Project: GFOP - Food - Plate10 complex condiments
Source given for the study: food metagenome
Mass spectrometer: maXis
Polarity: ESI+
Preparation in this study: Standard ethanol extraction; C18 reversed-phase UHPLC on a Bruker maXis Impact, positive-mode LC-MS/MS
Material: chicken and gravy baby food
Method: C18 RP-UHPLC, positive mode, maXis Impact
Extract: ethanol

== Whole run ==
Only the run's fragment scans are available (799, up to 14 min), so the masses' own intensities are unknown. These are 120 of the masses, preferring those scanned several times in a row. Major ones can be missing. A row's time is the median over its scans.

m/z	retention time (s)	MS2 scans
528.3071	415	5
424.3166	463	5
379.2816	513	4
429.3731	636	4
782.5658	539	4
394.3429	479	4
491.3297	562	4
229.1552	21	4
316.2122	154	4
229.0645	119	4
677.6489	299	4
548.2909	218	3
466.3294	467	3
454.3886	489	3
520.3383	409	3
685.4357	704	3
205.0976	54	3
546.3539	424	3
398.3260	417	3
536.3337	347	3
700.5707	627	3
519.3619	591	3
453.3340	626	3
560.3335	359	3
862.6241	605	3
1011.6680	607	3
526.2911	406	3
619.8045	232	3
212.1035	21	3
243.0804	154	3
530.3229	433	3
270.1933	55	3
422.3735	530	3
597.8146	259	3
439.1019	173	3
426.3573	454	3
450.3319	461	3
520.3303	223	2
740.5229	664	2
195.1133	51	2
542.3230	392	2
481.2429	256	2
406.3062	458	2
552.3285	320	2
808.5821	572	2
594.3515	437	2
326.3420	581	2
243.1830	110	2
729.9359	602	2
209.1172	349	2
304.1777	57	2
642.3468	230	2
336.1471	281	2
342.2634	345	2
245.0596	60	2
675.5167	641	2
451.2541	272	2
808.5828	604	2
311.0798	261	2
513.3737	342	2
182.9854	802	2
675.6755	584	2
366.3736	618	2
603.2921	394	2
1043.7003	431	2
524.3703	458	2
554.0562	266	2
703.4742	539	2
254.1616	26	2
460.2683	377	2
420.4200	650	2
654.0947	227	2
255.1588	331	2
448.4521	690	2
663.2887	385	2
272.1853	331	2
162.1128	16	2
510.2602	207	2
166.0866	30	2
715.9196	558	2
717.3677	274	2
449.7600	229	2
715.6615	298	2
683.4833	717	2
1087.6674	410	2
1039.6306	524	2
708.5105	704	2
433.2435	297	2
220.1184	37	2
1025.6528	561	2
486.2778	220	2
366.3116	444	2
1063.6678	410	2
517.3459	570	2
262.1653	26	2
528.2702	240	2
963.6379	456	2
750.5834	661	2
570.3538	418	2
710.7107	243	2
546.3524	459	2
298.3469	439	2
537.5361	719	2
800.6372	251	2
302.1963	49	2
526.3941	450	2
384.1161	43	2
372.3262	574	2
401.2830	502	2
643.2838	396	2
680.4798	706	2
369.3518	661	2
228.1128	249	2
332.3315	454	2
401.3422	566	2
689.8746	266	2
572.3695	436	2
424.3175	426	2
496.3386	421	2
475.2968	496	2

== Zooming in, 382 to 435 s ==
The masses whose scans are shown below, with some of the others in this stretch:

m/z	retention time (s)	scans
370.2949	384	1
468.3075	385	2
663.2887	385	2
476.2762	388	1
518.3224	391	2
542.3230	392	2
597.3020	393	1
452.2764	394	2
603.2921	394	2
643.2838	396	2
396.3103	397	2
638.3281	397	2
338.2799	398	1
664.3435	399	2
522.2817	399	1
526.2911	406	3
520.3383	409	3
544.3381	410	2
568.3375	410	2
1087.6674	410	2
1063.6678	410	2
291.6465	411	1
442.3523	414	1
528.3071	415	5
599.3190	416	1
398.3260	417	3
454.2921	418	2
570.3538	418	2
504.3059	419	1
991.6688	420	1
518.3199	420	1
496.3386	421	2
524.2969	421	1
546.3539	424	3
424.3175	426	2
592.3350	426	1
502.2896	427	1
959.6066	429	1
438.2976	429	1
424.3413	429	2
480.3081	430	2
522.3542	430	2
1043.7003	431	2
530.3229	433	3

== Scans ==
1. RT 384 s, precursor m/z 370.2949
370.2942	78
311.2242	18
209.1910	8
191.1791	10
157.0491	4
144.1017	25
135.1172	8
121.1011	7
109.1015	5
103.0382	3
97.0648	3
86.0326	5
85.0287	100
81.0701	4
Lipid: CAR 14:1 (C21H39NO4, [M+H]+).
Peak formulas, by exact mass: 85.0287 C4H5O2+; 109.1015 C8H13+; 121.1011 C9H13+; 135.1172 C10H15+; 144.1017 C7H14NO2+; 191.1791 C14H23+; 209.1910 C14H25O+; 311.2242 C18H31O4+; 370.2942 precursor

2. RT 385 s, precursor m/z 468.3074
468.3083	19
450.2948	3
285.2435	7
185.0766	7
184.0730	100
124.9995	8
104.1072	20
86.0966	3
Lipid: LPC 14:0 (C22H46NO7P, [M+H]+). Branching and the place of the chain on the backbone are not determined.
Peak formulas, by exact mass: 104.1072 C5H14NO+; 124.9995 C2H6O4P+; 184.0730 C5H15NO4P+; 285.2435 C17H33O3+; 468.3083 precursor

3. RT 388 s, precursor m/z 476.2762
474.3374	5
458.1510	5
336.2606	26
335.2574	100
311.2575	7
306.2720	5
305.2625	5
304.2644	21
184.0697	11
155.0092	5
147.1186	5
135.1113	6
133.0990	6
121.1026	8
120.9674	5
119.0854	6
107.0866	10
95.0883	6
Ion formula C23H43NO7P+; adduct and structure open.
Peak formulas, by exact mass: 107.0866 C8H11+; 119.0854 C9H11+; 120.9674 C2H2O4P+; 121.1026 C9H13+; 155.0092 C3H8O5P+; 304.2644 C20H34NO+; 311.2575 C19H35O3+; 335.2574 C21H35O3+

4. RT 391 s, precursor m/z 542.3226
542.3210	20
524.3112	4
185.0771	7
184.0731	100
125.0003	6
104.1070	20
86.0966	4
Lipid: LPC 20:5 (C28H48NO7P, [M+H]+).
Peak formulas, by exact mass: 104.1070 C5H14NO+; 125.0003 C2H6O4P+; 184.0731 C5H15NO4P+; 524.3112 C28H47NO6P+; 542.3210 precursor

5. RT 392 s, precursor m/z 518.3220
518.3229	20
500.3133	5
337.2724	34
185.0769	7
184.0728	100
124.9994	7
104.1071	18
Level 3: LPC 18:3 | C26H48NO7P | [M+H]+. Double-bond position and branching are not determined.
Peak formulas, by exact mass: 104.1071 C5H14NO+; 124.9994 C2H6O4P+; 184.0728 C5H15NO4P+; 337.2724 C21H37O3+; 500.3133 C26H47NO6P+; 518.3229 precursor

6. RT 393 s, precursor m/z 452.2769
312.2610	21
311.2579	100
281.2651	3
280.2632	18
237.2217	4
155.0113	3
Level 3: LPE 16:1 | C21H42NO7P | [M+H]+.
Peak formulas, by exact mass: 280.2632 C18H34NO+; 311.2579 C19H35O3+

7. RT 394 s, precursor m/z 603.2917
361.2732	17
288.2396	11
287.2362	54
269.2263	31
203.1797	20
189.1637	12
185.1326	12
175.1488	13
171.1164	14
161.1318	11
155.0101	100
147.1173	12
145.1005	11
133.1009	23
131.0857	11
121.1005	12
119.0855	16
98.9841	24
Best ion formula, uncertain: C29H48O11P+.
Peak formulas, by exact mass: 98.9841 H4O4P+; 119.0855 C9H11+; 121.1005 C9H13+; 131.0857 C10H11+; 133.1009 C10H13+; 145.1005 C11H13+; 147.1173 C11H15+; 155.0101 C3H8O5P+; 161.1318 C12H17+; 171.1164 C13H15+; 175.1488 C13H19+; 185.1326 C14H17+; 189.1637 C14H21+; 203.1797 C15H23+; 269.2263 C20H29+; 287.2362 C20H31O+; 361.2732 C23H37O3+

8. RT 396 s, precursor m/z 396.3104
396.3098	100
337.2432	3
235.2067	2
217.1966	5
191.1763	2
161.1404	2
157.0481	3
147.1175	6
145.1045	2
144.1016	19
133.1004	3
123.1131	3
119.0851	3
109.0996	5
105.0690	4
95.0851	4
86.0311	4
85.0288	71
Ion formula C23H42NO4+; adduct and structure open.
Peak formulas, by exact mass: 85.0288 C4H5O2+; 95.0851 C7H11+; 105.0690 C8H9+; 133.1004 C10H13+; 144.1016 C7H14NO2+; 147.1175 C11H15+; 217.1966 C16H25+; 396.3098 precursor

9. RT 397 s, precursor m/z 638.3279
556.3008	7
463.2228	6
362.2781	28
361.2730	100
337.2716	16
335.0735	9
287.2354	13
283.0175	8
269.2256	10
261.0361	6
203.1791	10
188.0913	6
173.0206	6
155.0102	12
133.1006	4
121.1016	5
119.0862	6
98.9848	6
Tentatively the lipid LPI 20:4 (C29H49O12P, [M+NH4]+).
Peak formulas, by exact mass: 98.9848 H4O4P+; 119.0862 C9H11+; 121.1016 C9H13+; 133.1006 C10H13+; 155.0102 C3H8O5P+; 173.0206 C3H10O6P+; 188.0913 C8H14NO4+; 203.1791 C15H23+; 261.0361 C6H14O9P+; 269.2256 C20H29+; 287.2354 C20H31O+; 337.2716 C21H37O3+; 361.2730 C23H37O3+

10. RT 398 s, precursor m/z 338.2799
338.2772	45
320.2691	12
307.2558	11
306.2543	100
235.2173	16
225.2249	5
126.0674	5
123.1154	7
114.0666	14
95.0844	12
Ion formula C19H36N3O2+; adduct and structure open.
Peak formulas, by exact mass: 95.0844 C7H11+; 114.0666 C4H8N3O+; 235.2173 C15H27N2+; 306.2543 C18H32N3O+; 320.2691 C19H34N3O+; 338.2772 precursor

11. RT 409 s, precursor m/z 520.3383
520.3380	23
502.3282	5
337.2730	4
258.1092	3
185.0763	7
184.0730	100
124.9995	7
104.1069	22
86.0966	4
LPC 18:2, C26H50NO7P, [M+H]+; lysophosphatidylcholine by its class-specific fragments. Double-bond position and branching are not determined.
Peak formulas, by exact mass: 104.1069 C5H14NO+; 124.9995 C2H6O4P+; 184.0730 C5H15NO4P+; 502.3282 C26H49NO6P+; 520.3380 precursor

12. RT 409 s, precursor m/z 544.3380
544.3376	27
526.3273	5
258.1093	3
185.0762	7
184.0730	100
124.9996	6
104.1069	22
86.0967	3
LPC 20:4, C28H50NO7P, [M+H]+; lysophosphatidylcholine by its class-specific fragments.
Peak formulas, by exact mass: 104.1069 C5H14NO+; 124.9996 C2H6O4P+; 184.0730 C5H15NO4P+; 526.3273 C28H49NO6P+; 544.3376 precursor

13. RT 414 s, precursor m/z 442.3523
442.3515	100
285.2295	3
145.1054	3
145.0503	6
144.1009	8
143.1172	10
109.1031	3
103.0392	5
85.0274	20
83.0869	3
Level 3: CAR 18:1;O | C25H47NO5 | [M+H]+.
Peak formulas, by exact mass: 83.0869 C6H11+; 85.0274 C4H5O2+; 103.0392 C4H7O3+; 144.1009 C7H14NO2+; 145.0503 C6H9O4+; 442.3515 precursor

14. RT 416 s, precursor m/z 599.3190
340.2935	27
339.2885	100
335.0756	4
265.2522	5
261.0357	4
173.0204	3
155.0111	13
Ion C27H52O12P+, likely [M+H]+ of C27H51O12P; structure open.
Peak formulas, by exact mass: 155.0111 C3H8O5P+; 265.2522 C18H33O+; 339.2885 C21H39O3+

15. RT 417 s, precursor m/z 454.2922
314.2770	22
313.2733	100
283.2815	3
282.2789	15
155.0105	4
Lipid: LPE 16:0 (C21H44NO7P, [M+H]+).
Peak formulas, by exact mass: 282.2789 C18H36NO+; 313.2733 C19H37O3+

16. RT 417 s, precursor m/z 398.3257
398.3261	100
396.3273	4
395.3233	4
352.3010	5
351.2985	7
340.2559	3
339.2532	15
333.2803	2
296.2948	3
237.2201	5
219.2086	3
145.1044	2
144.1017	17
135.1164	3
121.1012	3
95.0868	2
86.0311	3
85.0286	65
[M+H]+ of CAR 16:1, C23H43NO4 (rule-based lipid annotation).
Peak formulas, by exact mass: 85.0286 C4H5O2+; 121.1012 C9H13+; 135.1164 C10H15+; 144.1017 C7H14NO2+; 237.2201 C16H29O+; 296.2948 C19H38NO+; 339.2532 C20H35O4+; 398.3261 precursor

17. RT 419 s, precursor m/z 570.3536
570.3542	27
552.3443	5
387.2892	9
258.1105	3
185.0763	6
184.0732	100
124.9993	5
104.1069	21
LPC 22:5, C30H52NO7P, [M+H]+; lysophosphatidylcholine by its class-specific fragments.
Peak formulas, by exact mass: 104.1069 C5H14NO+; 124.9993 C2H6O4P+; 184.0732 C5H15NO4P+; 387.2892 C25H39O3+; 552.3443 C30H51NO6P+; 570.3542 precursor

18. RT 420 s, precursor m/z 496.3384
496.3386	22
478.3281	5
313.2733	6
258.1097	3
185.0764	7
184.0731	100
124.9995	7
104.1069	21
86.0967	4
lysophosphatidylcholine; LPC 16:0; C24H50NO7P; [M+H]+.
Peak formulas, by exact mass: 104.1069 C5H14NO+; 124.9995 C2H6O4P+; 184.0731 C5H15NO4P+; 313.2733 C19H37O3+; 478.3281 C24H49NO6P+; 496.3386 precursor

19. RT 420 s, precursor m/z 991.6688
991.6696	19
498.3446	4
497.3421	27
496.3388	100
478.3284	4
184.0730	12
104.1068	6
Appears at about the same time as scan 18, and together they fit one molecule, C24H50NO7P, as [M+H]+ there and [2M+H]+ here. The ion is then C48H101N2O14P2+.
Peak formulas, by exact mass: 104.1068 C5H14NO+; 184.0730 C5H15NO4P+; 991.6696 precursor

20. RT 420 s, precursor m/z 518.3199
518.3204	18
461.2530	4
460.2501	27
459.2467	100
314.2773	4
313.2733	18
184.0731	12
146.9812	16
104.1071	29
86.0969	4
Appears at about the same time as scan 18, and the two masses fit one molecule, C24H50NO7P, as [M+H]+ there and [M+Na]+ here. [M+Na]+ of C24H50NO7P. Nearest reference: LPC 16:0; the fit is partial.
Peak formulas, by exact mass: 86.0969 C5H12N+; 104.1071 C5H14NO+; 146.9812 C2H5NaO4P+; 313.2733 C19H37O3+; 459.2467 C21H41NaO7P+; 518.3204 precursor

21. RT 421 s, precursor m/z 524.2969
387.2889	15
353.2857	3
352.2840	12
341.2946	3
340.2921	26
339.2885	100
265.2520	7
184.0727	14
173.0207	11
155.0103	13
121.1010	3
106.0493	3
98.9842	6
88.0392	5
C24H46NO9P, [M+H]+: LPS 18:1 or an isomer (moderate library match).
Peak formulas, by exact mass: 88.0392 C3H6NO2+; 98.9842 H4O4P+; 106.0493 C3H8NO3+; 121.1010 C9H13+; 155.0103 C3H8O5P+; 173.0207 C3H10O6P+; 265.2520 C18H33O+; 339.2885 C21H39O3+; 352.2840 C21H38NO3+

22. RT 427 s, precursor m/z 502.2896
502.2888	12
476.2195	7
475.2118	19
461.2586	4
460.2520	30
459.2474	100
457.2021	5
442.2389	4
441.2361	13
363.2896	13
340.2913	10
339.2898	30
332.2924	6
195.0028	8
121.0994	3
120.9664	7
C23H46NO7P, [M+Na]+: LPE 18:1 or an isomer (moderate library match).
Peak formulas, by exact mass: 195.0028 C3H9NaO6P+; 441.2361 C21H39NaO6P+; 459.2474 C21H41NaO7P+; 502.2888 precursor

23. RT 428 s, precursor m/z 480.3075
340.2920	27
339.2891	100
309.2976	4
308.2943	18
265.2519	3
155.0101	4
Appears at about the same time as scan 22, and together they fit one molecule, C23H46NO7P, as [M+Na]+ there and [M+H]+ here. Level 3: LPE 18:1 | C23H46NO7P | [M+H]+.
Peak formulas, by exact mass: 308.2943 C20H38NO+; 339.2891 C21H39O3+

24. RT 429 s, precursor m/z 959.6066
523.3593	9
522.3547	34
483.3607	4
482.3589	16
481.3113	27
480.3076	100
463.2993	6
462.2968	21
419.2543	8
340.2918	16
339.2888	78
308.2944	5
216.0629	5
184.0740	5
Comes out with scan 23, and together they fit one molecule, C23H46NO7P, as [M+H]+ there and [2M+H]+ here. So this ion is probably C46H93N2O14P2+.
Peak formulas, by exact mass: 184.0740 C5H15NO4P+; 216.0629 C5H15NO6P+; 308.2944 C20H38NO+; 339.2888 C21H39O3+

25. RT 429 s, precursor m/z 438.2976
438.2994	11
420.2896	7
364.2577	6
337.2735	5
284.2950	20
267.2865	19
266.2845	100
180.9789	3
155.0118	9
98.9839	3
Ion C21H45NO6P+, likely [M+H]+ of C21H44NO6P; structure open.
Peak formulas, by exact mass: 266.2845 C18H36N+; 284.2950 C18H38NO+; 337.2735 C21H37O3+; 420.2896 C21H43NO5P+; 438.2994 precursor

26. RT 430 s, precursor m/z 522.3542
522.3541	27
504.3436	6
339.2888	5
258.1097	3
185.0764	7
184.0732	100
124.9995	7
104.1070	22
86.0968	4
Lipid: LPC 18:1 (C26H52NO7P, [M+H]+). Double-bond position and branching are not determined.
Peak formulas, by exact mass: 104.1070 C5H14NO+; 124.9995 C2H6O4P+; 184.0732 C5H15NO4P+; 339.2888 C21H39O3+; 504.3436 C26H51NO6P+; 522.3541 precursor

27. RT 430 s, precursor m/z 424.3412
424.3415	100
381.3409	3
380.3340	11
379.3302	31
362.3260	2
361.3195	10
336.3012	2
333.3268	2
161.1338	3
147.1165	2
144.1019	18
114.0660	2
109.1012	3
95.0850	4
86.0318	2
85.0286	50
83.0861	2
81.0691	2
[M+H]+ of CAR 18:2, C25H45NO4 (rule-based lipid annotation).
Peak formulas, by exact mass: 81.0691 C6H9+; 83.0861 C6H11+; 85.0286 C4H5O2+; 95.0850 C7H11+; 109.1012 C8H13+; 144.1019 C7H14NO2+; 147.1165 C11H15+; 161.1338 C12H17+; 424.3415 precursor

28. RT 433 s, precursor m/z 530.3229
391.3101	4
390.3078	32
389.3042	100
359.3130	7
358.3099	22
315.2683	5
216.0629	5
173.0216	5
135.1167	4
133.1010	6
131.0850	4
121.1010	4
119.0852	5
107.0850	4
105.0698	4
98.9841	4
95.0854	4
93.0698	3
Lipid: LPE 22:4 (C27H48NO7P, [M+H]+).
Peak formulas, by exact mass: 98.9841 H4O4P+; 119.0852 C9H11+; 131.0850 C10H11+; 133.1010 C10H13+; 173.0216 C3H10O6P+; 216.0629 C5H15NO6P+; 315.2683 C22H35O+; 358.3099 C24H40NO+; 389.3042 C25H41O3+

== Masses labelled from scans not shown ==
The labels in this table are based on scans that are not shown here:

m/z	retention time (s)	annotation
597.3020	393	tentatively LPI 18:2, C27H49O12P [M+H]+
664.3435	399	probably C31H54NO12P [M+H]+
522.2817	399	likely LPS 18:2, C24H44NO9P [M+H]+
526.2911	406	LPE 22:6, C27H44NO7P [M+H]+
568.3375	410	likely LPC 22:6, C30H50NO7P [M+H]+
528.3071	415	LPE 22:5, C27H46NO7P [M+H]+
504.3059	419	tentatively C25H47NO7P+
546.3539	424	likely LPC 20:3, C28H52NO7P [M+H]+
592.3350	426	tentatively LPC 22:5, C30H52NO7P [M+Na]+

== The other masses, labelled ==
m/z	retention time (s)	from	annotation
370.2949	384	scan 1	CAR 14:1, C21H39NO4 [M+H]+
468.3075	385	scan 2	LPC 14:0, C22H46NO7P [M+H]+
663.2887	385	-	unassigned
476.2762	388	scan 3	C23H43NO7P+
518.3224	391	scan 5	LPC 18:3, C26H48NO7P [M+H]+
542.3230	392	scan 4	LPC 20:5, C28H48NO7P [M+H]+
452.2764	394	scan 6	LPE 16:1, C21H42NO7P [M+H]+
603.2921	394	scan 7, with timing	probably [M+H-H2O]+ of the molecule that gives 638.3281 (tentatively LPI 20:4)
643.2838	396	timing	probably [M+Na]+ of the molecule that gives 638.3281 (tentatively LPI 20:4)
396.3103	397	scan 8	C23H42NO4+
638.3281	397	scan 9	tentatively LPI 20:4, C29H49O12P [M+NH4]+
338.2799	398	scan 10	C19H36N3O2+
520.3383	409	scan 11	LPC 18:2, C26H50NO7P [M+H]+
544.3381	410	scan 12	LPC 20:4, C28H50NO7P [M+H]+
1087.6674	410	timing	probably [2M+H]+ of the molecule that gives 544.3381 (LPC 20:4)
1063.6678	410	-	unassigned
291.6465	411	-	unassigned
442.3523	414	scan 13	CAR 18:1;O, C25H47NO5 [M+H]+
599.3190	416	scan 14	probably C27H51O12P [M+H]+
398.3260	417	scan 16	CAR 16:1, C23H43NO4 [M+H]+
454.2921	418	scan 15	LPE 16:0, C21H44NO7P [M+H]+
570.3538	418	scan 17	LPC 22:5, C30H52NO7P [M+H]+
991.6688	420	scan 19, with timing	probably [2M+H]+ of the molecule that gives 496.3386 (LPC 16:0)
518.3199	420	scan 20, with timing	probably [M+Na]+ of the molecule that gives 496.3386 (LPC 16:0)
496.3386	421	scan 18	LPC 16:0, C24H50NO7P [M+H]+
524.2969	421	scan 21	tentatively LPS 18:1 or an isomer, C24H46NO9P [M+H]+
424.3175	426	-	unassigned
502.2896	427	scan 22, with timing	probably [M+Na]+ of the molecule that gives 480.3081 (LPE 18:1)
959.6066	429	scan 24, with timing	probably [2M+H]+ of the molecule that gives 480.3081 (LPE 18:1)
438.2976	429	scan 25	probably C21H44NO6P [M+H]+
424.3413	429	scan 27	CAR 18:2, C25H45NO4 [M+H]+
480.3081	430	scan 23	LPE 18:1, C23H46NO7P [M+H]+
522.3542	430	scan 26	LPC 18:1, C26H52NO7P [M+H]+
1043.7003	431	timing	probably [2M+H]+ of the molecule that gives 522.3542 (LPC 18:1)
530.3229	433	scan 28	LPE 22:4, C27H48NO7P [M+H]+

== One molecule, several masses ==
- At 397 s, 3 masses probably come from one molecule, tentatively LPI 20:4 (C29H49O12P): 638.3281 [M+NH4]+, 643.2838 [M+Na]+ and 603.2921 [M+H-H2O]+.
- At 410 s, 2 masses probably come from one molecule, LPC 20:4 (C28H50NO7P): 544.3381 [M+H]+ and 1087.6674 [2M+H]+.
- At 421 s, 3 masses probably come from one molecule, LPC 16:0 (C24H50NO7P): 496.3386 [M+H]+, 518.3199 [M+Na]+ and 991.6688 [2M+H]+.
- At 430 s, 3 masses probably come from one molecule, LPE 18:1 (C23H46NO7P): 480.3081 [M+H]+, 502.2896 [M+Na]+ and 959.6066 [2M+H]+.
- At 430 s, 2 masses probably come from one molecule, LPC 18:1 (C26H52NO7P): 522.3542 [M+H]+ and 1043.7003 [2M+H]+.